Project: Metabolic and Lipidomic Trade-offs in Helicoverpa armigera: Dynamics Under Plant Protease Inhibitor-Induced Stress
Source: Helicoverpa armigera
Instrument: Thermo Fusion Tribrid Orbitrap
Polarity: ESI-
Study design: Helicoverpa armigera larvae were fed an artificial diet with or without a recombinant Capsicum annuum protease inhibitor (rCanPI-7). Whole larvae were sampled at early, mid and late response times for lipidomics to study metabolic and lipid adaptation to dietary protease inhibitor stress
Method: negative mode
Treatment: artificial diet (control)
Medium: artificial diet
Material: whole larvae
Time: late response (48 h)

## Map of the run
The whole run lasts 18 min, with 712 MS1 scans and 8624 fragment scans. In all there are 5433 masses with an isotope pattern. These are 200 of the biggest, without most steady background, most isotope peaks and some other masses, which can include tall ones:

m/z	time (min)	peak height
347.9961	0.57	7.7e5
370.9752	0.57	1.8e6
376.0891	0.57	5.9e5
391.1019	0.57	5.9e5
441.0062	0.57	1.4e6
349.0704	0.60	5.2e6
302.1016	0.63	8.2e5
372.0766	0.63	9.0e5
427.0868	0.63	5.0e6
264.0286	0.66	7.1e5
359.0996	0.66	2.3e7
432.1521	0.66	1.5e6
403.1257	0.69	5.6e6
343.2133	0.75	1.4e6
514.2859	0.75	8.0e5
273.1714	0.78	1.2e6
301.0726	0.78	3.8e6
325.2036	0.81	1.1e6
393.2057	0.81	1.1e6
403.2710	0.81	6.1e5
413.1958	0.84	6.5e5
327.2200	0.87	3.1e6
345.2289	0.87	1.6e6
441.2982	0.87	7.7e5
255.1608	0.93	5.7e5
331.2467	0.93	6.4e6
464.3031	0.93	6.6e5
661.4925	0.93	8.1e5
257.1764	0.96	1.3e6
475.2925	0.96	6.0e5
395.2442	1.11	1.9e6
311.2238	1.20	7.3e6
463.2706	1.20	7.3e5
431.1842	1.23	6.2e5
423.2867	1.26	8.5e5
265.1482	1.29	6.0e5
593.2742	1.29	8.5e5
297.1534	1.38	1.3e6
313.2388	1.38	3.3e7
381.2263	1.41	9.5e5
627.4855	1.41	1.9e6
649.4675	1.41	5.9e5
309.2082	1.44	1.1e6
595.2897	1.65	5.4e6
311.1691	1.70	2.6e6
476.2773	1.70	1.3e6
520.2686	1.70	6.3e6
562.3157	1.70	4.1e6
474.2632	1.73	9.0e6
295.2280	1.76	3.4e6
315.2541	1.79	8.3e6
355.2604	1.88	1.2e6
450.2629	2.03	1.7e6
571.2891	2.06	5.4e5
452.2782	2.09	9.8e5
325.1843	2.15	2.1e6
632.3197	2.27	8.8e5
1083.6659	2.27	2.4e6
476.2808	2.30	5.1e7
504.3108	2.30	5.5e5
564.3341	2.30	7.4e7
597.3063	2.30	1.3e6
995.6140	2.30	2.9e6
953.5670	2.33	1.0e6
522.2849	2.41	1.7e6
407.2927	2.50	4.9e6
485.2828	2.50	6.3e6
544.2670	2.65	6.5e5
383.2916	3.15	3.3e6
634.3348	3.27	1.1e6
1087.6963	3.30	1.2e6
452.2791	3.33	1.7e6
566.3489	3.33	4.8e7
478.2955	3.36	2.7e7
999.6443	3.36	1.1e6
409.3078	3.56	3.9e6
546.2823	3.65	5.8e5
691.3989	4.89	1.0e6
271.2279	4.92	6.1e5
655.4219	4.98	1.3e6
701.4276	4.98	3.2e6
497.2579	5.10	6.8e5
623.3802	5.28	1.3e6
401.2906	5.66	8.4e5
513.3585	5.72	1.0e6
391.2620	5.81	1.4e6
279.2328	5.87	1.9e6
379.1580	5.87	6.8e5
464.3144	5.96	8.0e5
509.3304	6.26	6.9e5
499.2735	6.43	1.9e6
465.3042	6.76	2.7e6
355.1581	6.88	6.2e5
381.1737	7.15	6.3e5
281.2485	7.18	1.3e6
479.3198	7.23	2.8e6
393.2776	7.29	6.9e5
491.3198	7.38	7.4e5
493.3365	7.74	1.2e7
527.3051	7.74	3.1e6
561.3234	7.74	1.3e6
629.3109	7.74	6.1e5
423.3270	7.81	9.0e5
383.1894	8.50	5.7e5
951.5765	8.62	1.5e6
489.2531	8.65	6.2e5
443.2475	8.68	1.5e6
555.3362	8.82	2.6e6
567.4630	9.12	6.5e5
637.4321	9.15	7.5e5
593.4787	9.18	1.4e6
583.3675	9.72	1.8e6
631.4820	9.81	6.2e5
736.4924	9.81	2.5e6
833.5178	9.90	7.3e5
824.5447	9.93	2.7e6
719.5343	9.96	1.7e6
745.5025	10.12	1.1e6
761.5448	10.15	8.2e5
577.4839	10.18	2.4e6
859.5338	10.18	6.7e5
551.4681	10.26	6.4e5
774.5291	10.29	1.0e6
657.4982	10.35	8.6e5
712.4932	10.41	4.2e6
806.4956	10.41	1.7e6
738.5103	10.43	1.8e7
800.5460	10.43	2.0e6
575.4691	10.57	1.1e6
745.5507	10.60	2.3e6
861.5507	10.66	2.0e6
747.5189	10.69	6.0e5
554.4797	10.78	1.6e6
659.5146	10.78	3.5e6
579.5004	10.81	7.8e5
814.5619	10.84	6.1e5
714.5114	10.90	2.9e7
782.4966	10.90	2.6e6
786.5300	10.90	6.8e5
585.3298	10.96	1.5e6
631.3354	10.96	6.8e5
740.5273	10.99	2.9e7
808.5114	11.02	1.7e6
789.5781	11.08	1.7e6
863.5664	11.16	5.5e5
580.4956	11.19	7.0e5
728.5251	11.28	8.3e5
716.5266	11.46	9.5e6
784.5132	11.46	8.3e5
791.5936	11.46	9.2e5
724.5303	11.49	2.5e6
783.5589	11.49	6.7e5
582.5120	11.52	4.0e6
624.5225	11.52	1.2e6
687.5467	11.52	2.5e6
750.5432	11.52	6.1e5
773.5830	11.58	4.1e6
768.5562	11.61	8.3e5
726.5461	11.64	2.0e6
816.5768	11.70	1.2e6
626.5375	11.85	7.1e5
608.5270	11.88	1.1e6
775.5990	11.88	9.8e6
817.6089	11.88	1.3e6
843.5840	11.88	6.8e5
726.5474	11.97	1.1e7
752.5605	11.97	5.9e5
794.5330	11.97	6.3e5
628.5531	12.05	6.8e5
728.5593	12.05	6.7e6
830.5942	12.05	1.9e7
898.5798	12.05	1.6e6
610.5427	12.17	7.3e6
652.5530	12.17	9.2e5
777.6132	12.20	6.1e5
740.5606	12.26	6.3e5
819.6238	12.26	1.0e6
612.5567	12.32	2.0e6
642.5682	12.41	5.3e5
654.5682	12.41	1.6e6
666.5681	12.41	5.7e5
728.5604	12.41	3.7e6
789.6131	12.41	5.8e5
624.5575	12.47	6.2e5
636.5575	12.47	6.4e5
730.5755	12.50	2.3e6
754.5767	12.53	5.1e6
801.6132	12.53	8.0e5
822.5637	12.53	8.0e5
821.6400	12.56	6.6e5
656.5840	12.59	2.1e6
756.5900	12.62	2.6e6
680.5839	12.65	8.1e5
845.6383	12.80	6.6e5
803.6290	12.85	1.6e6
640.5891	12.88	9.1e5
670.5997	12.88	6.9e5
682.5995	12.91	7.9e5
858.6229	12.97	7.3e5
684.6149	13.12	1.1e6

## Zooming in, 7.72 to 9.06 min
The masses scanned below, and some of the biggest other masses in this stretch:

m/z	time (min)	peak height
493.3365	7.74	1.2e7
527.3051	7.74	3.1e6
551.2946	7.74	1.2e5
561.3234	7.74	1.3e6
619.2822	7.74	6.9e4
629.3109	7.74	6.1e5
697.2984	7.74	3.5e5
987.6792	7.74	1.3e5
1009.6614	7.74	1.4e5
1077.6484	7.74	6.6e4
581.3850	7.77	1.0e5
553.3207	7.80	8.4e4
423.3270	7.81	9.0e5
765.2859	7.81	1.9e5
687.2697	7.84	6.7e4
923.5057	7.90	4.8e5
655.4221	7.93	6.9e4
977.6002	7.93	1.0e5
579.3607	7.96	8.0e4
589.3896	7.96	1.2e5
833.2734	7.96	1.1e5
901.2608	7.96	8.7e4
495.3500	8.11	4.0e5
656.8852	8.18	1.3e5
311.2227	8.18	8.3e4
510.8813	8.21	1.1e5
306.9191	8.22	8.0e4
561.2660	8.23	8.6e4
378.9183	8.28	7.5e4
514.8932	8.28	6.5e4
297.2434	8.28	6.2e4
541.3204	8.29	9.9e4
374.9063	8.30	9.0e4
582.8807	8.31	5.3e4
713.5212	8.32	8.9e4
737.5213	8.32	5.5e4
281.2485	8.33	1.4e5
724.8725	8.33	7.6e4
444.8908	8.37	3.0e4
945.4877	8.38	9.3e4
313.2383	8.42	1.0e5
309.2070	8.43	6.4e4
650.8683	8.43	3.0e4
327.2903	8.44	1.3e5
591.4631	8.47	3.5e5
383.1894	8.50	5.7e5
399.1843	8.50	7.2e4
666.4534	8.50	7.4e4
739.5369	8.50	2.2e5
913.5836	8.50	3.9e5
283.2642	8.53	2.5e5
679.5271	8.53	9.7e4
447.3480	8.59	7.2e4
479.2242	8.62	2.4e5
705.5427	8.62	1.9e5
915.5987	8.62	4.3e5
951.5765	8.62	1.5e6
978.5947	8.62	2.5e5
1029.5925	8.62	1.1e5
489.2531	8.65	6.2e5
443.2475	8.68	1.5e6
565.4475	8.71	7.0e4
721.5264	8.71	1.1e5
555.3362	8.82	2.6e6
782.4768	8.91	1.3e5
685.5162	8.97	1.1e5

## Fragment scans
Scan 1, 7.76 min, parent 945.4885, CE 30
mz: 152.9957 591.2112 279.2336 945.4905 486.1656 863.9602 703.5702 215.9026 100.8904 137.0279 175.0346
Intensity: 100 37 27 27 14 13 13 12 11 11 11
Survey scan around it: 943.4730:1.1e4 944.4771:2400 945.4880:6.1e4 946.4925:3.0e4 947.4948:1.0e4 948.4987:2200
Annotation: DLCL 36:4, CCCCCC=CC=CCCCCCCCCC(=O)OCC(O)COP(=O)(O)OCC(O)COP(=O)(O)OCC(O)COC(=O)CCCCCCCCC=CC=CCCCCC or a close isomer (C45H82O15P2, [M+Na-2H]-). Confidence 0.92. Class: Glycerophospholipids. This ion alone may not settle the call.
Peak formulas, by exact mass:
- 279.2336: C18H31O2-
- 945.4905: precursor

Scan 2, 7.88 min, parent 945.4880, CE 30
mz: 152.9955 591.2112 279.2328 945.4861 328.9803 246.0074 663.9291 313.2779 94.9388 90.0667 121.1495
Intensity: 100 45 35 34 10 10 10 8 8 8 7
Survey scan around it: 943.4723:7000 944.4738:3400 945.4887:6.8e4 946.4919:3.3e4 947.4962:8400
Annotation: DLCL 36:4, CCCCCC=CC=CCCCCCCCCC(=O)OCC(O)COP(=O)(O)OCC(O)COP(=O)(O)OCC(O)COC(=O)CCCCCCCCC=CC=CCCCCC or a close isomer (C45H82O15P2, [M+Na-2H]-). Confidence 0.92. Class: Glycerophospholipids. This ion alone may not settle the call.
Peak formulas, by exact mass:
- 279.2328: C18H31O2-
- 945.4861: precursor

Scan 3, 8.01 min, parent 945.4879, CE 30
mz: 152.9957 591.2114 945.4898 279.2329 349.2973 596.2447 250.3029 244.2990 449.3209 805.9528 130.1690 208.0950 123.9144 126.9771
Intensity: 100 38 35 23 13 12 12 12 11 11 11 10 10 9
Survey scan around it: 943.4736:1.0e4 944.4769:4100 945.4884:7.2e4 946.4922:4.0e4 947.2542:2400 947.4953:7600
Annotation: DLCL 36:4, CCCCCC=CC=CCCCCCCCCC(=O)OCC(O)COP(=O)(O)OCC(O)COP(=O)(O)OCC(O)COC(=O)CCCCCCCCC=CC=CCCCCC or a close isomer (C45H82O15P2, [M+Na-2H]-). Confidence 0.92. Class: Glycerophospholipids. This ion alone may not settle the call.
Peak formulas, by exact mass:
- 279.2329: C18H31O2-
- 349.2973: C19H41O5-
- 945.4898: precursor

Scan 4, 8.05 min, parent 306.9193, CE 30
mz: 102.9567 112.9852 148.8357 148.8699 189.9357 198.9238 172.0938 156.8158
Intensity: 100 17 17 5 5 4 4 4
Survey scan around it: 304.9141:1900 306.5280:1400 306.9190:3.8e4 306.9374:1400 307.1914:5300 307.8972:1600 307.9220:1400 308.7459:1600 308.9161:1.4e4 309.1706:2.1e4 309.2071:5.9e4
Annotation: Reads as inorganic or metal-containing ion. Confidence 0.80.

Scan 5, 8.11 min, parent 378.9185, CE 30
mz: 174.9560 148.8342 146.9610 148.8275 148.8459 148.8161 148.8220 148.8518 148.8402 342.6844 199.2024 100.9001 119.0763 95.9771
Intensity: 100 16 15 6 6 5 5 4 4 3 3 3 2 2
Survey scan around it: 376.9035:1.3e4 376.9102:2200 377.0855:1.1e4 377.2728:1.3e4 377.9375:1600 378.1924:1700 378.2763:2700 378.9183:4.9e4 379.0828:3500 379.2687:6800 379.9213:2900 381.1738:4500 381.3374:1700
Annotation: Reads as inorganic or metal-containing ion. Confidence 0.80.

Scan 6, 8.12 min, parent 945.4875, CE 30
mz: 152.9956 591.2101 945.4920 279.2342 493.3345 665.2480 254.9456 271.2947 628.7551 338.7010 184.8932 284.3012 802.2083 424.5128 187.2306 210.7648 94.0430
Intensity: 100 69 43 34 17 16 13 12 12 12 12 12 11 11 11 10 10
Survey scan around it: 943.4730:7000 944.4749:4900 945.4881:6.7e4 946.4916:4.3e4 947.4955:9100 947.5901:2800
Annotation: [M+Na-2H]- of C45H82O15P2; probably DLCL 36:4, CCCCCC=CC=CCCCCCCCCC(=O)OCC(O)COP(=O)(O)OCC(O)COP(=O)(O)OCC(O)COC(=O)CCCCCCCCC=CC=CCCCCC or a near isomer. Confidence 0.90. Class: Glycerophospholipids. This ion alone may not settle the call.
Peak formulas, by exact mass:
- 279.2342: C18H31O2-
- 945.4920: precursor

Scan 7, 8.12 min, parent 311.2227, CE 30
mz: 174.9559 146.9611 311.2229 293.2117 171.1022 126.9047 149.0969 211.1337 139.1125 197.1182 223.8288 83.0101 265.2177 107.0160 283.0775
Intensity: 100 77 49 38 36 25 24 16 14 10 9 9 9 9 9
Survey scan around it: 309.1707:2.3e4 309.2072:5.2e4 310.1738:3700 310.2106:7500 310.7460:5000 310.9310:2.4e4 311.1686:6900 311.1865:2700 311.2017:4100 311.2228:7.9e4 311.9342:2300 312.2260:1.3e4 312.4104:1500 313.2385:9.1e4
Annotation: Tentative composition C18H31O4-.

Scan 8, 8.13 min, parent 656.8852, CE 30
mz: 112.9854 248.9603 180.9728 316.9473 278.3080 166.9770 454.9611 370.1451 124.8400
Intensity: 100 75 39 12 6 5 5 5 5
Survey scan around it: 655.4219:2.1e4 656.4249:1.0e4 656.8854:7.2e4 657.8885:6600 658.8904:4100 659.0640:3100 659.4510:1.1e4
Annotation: Reads as inorganic or metal-containing ion. Confidence 0.80.

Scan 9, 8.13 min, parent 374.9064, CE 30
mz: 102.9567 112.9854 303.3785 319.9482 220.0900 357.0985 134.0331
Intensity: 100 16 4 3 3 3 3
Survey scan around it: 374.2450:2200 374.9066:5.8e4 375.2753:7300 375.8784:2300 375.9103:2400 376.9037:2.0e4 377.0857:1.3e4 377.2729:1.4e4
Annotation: Reads as inorganic or metal-containing ion. Confidence 0.65.

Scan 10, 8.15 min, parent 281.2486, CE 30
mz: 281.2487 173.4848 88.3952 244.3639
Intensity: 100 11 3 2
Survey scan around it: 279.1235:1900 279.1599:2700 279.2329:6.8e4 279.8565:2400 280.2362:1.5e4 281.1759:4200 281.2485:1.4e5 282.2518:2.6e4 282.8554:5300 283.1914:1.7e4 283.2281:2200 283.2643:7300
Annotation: Tentative composition C18H33O2-. This scan alone may not settle the call.

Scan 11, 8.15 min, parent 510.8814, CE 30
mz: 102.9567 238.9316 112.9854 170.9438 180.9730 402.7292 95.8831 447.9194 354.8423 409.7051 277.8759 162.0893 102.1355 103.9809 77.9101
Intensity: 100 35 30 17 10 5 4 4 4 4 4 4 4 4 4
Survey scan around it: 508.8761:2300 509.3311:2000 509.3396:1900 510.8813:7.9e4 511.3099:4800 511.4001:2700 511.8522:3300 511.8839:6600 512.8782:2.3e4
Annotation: Reads as inorganic or metal-containing ion. Confidence 0.80.

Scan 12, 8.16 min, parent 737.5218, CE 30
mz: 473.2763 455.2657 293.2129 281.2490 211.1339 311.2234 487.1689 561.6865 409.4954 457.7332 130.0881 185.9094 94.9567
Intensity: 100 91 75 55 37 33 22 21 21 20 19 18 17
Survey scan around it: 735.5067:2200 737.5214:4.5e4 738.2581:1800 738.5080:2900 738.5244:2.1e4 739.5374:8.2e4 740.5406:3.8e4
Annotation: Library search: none. Formula candidates: C42H73O10- 0.81. If right, neutral C42H74O10, [M-H]-. Assuming C42H73O10-: fragments: 473.2763 C24H41O9-, 455.2657 C24H39O8-, 311.2234 C18H31O4-, 293.2129 C18H29O3-, 281.2490 C18H33O2-, 211.1339 C12H19O3-.

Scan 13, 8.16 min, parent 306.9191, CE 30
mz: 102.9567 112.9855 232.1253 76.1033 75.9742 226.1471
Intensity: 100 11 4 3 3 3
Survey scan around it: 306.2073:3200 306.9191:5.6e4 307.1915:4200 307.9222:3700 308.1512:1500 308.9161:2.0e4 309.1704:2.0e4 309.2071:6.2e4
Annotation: Reads as inorganic or metal-containing ion. Confidence 0.65.

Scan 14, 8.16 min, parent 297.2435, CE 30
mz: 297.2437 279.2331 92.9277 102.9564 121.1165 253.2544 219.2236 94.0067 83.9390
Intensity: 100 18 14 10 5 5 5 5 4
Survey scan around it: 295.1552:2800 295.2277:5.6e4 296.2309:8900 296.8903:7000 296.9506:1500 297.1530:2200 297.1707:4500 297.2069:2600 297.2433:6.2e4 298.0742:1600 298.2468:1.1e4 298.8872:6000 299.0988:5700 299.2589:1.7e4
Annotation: Tentative composition C18H33O3-.

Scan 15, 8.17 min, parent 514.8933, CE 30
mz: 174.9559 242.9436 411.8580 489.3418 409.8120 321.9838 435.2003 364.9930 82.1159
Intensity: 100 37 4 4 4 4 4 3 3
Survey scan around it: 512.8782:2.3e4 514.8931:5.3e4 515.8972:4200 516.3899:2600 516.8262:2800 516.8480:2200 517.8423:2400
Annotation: Reads as inorganic or metal-containing ion. Confidence 0.65.

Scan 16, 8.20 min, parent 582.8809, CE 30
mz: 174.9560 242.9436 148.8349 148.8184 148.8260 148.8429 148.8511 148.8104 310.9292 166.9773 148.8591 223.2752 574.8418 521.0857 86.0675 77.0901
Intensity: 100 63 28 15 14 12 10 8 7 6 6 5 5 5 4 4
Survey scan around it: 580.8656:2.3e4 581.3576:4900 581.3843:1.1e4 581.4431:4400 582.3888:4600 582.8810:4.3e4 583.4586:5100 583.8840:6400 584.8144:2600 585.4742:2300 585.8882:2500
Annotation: Reads as inorganic or metal-containing ion. Confidence 0.80.

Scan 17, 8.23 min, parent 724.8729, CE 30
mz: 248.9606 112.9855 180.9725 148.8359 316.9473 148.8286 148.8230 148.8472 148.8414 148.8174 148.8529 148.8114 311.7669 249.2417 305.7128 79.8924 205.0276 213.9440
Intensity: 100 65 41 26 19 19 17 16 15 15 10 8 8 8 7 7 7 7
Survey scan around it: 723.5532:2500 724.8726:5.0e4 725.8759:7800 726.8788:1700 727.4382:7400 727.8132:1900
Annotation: Likely salt cluster ion: C11H7O18F6Na8-. Confidence 0.84.

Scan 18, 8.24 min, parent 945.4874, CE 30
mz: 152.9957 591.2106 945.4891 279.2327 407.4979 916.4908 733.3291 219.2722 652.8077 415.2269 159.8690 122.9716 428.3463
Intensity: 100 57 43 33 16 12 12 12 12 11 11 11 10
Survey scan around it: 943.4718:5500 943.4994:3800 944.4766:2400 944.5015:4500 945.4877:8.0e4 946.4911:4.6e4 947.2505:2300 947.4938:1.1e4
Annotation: DLCL 36:4, CCCCCC=CC=CCCCCCCCCC(=O)OCC(O)COP(=O)(O)OCC(O)COP(=O)(O)OCC(O)COC(=O)CCCCCCCCC=CC=CCCCCC or a close isomer (C45H82O15P2, [M+Na-2H]-). Confidence 0.92. Class: Glycerophospholipids. This ion alone may not settle the call.
Peak formulas, by exact mass:
- 279.2327: C18H31O2-
- 428.3463: C32H44-•
- 945.4891: precursor

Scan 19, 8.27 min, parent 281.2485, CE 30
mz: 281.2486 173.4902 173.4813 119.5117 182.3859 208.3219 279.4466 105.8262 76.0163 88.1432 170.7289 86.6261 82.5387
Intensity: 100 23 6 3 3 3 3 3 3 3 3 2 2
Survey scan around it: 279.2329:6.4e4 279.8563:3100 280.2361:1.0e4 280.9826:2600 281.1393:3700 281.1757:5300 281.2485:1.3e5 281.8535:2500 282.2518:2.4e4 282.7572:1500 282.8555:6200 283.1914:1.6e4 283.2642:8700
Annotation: Tentative composition C18H33O2-. This scan alone may not settle the call.

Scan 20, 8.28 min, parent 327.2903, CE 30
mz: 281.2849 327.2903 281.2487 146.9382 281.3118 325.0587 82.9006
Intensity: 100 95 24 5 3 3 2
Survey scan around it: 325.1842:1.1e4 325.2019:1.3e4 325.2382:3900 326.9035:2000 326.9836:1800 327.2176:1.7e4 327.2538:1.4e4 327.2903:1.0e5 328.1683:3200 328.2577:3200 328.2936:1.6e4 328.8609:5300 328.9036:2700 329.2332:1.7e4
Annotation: Ion formula C20H39O3-; adduct and structure open. Confidence 1.00. Class: Fatty Acyls.
Peak formulas, by exact mass:
- 281.2487: C18H33O2-
- 281.2849: C19H37O-
- 327.2903: precursor

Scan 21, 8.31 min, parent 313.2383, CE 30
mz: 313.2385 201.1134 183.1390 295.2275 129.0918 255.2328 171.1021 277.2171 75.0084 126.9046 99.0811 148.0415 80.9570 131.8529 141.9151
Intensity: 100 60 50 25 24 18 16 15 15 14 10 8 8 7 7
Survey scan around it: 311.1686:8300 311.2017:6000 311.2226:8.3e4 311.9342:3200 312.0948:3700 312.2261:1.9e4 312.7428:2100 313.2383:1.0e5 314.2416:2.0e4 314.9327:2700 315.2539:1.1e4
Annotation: Ion formula C18H33O4-; adduct and structure open. Confidence 1.00. Class: Fatty Acyls.
Peak formulas, by exact mass:
- 75.0084: C2H3O3-
- 99.0811: C6H11O-
- 129.0918: C7H13O2-
- 171.1021: C9H15O3-
- 183.1390: C11H19O2-
- 201.1134: C10H17O4-
- 255.2328: C16H31O2-
- 277.2171: C18H29O2-
- 295.2275: C18H31O3-
- 313.2385: precursor

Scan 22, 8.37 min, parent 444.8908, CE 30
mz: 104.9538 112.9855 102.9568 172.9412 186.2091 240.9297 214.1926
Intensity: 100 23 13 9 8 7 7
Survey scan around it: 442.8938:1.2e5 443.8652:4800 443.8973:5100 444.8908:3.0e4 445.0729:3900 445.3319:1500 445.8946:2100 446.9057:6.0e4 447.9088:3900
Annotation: Reads as inorganic or metal-containing ion. Confidence 0.80.

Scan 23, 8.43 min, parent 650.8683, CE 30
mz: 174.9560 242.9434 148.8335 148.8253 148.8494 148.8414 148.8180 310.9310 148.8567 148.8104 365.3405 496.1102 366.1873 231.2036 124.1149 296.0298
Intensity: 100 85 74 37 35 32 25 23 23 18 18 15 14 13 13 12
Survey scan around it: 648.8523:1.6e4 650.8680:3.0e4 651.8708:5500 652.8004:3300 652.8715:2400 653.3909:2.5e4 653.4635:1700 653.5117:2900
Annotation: Reads as inorganic or metal-containing ion. Confidence 0.80.

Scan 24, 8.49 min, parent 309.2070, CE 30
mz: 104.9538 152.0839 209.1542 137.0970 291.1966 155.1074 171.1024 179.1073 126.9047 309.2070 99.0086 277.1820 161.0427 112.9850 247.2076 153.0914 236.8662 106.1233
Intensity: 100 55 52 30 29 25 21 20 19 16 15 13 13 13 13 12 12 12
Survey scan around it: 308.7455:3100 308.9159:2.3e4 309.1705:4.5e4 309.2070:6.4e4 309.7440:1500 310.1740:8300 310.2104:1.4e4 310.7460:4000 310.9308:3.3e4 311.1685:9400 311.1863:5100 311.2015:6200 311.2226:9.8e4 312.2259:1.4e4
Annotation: Ion formula C18H29O4-; adduct and structure open. This scan alone may not settle the call. Confidence 0.98. The spectrum may be mixed.
Peak formulas, by exact mass:
- 99.0086: C4H3O3-
- 137.0970: C9H13O-
- 152.0839: C9H12O2-•
- 153.0914: C9H13O2-
- 155.1074: C9H15O2-
- 171.1024: C9H15O3-
- 179.1073: C11H15O2-
- 209.1542: C13H21O2-
- 247.2076: C17H27O-
- 277.1820: C17H25O3-
- 291.1966: C18H27O3-
- 309.2070: precursor

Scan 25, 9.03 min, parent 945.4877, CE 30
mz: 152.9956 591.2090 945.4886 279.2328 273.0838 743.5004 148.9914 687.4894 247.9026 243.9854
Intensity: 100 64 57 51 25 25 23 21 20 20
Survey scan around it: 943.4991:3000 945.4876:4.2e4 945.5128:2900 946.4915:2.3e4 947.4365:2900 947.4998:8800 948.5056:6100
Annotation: DLCL 36:4, CCCCCC=CC=CCCCCCCCCC(=O)OCC(O)COP(=O)(O)OCC(O)COP(=O)(O)OCC(O)COC(=O)CCCCCCCCC=CC=CCCCCC or a close isomer (C45H82O15P2, [M+Na-2H]-). Confidence 0.91. Class: Glycerophospholipids. This ion alone may not settle the call.
Peak formulas, by exact mass:
- 279.2328: C18H31O2-
- 945.4886: precursor

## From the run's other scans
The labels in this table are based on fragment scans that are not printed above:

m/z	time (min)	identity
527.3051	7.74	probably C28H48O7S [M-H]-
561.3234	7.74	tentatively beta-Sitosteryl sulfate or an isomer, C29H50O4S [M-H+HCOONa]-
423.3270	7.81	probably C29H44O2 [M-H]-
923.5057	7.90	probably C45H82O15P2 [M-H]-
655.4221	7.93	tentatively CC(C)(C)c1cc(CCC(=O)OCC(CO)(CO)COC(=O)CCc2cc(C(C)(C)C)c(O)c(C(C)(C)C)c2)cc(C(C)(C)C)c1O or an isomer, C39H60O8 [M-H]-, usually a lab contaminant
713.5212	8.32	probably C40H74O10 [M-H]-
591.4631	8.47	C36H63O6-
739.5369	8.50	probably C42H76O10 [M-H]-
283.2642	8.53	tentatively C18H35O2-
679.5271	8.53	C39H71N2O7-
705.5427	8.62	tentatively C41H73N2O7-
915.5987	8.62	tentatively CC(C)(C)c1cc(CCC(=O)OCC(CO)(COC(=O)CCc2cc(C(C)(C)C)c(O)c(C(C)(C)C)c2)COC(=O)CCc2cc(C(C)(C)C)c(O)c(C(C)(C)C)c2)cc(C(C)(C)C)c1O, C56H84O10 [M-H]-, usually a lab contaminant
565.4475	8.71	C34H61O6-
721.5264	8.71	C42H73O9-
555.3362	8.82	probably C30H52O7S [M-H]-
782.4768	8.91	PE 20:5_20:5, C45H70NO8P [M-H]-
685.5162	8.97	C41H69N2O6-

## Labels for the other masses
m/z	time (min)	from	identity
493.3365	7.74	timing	probably [M-H]- of the molecule that gives 561.3234 (tentatively beta-Sitosteryl sulfate or an isomer)
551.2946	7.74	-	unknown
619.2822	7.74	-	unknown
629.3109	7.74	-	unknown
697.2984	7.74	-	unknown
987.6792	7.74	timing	probably [2M-H]- of the molecule that gives 561.3234 (tentatively beta-Sitosteryl sulfate or an isomer)
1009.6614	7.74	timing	probably [2M+Na-2H]- of the molecule that gives 561.3234 (tentatively beta-Sitosteryl sulfate or an isomer)
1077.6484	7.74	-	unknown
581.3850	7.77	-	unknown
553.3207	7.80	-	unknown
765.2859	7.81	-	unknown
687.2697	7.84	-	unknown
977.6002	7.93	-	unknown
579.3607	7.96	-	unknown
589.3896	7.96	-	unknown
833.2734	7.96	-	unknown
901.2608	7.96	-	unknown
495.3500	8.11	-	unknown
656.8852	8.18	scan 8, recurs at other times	probably an inorganic or metal-containing ion (perhaps background, or a peak's tail)
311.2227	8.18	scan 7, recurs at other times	tentatively C18H31O4- (perhaps background, or a peak's tail)
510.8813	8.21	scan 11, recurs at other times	probably an inorganic or metal-containing ion (perhaps background, or a peak's tail)
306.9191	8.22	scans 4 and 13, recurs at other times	probably an inorganic or metal-containing ion (perhaps background, or a peak's tail)
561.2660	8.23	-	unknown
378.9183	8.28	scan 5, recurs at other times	probably an inorganic or metal-containing ion (perhaps background, or a peak's tail)
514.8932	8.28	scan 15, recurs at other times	probably an inorganic or metal-containing ion (perhaps background, or a peak's tail)
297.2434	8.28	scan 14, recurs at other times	tentatively C18H33O3- (perhaps background, or a peak's tail)
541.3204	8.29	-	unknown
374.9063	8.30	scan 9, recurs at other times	probably an inorganic or metal-containing ion (perhaps background, or a peak's tail)
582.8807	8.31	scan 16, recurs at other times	probably an inorganic or metal-containing ion (perhaps background, or a peak's tail)
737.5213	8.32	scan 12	unknown
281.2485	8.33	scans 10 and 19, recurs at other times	tentatively C18H33O2- (perhaps background, or a peak's tail)
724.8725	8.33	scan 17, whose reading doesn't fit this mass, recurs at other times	unknown (perhaps background, or a peak's tail)
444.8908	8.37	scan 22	probably an inorganic or metal-containing ion
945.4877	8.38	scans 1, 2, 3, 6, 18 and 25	likely DLCL 36:4 or an isomer, C45H82O15P2 [M+Na-2H]-
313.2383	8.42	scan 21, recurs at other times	C18H33O4- (perhaps background, or a peak's tail)
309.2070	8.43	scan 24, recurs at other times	probably C18H29O4- (the spectrum may be mixed) (perhaps background, or a peak's tail)
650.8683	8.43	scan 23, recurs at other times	probably an inorganic or metal-containing ion (perhaps background, or a peak's tail)
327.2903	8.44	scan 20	C20H39O3-
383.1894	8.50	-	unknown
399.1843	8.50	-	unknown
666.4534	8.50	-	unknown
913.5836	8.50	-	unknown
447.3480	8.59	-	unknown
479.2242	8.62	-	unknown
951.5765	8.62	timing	probably [M+Cl]- of the molecule that gives 915.5987 (C56H84O10), usually a lab contaminant
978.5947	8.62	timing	probably [M+NO3]- of the molecule that gives 915.5987 (C56H84O10), usually a lab contaminant
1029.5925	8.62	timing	probably [M+CF3COO]- of the molecule that gives 915.5987 (C56H84O10), usually a lab contaminant
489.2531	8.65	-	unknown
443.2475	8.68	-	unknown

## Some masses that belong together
- At 7.74 min, 4 masses probably come from one molecule, tentatively beta-Sitosteryl sulfate or an isomer (C29H50O4S): 561.3234 [M-H+HCOONa]-, 493.3365 [M-H]-, 987.6792 [2M-H]- and 1009.6614 [2M+Na-2H]-.
- At 8.62 min, 4 masses probably come from one molecule, tentatively CC(C)(C)c1cc(CCC(=O)OCC(CO)(COC(=O)CCc2cc(C(C)(C)C)c(O)c(C(C)(C)C)c2)COC(=O)CCc2cc(C(C)(C)C)c(O)c(C(C)(C)C)c2)cc(C(C)(C)C)c1O (C56H84O10), usually a lab contaminant: 915.5987 [M-H]-, 951.5765 [M+Cl]-, 978.5947 [M+NO3]- and 1029.5925 [M+CF3COO]-.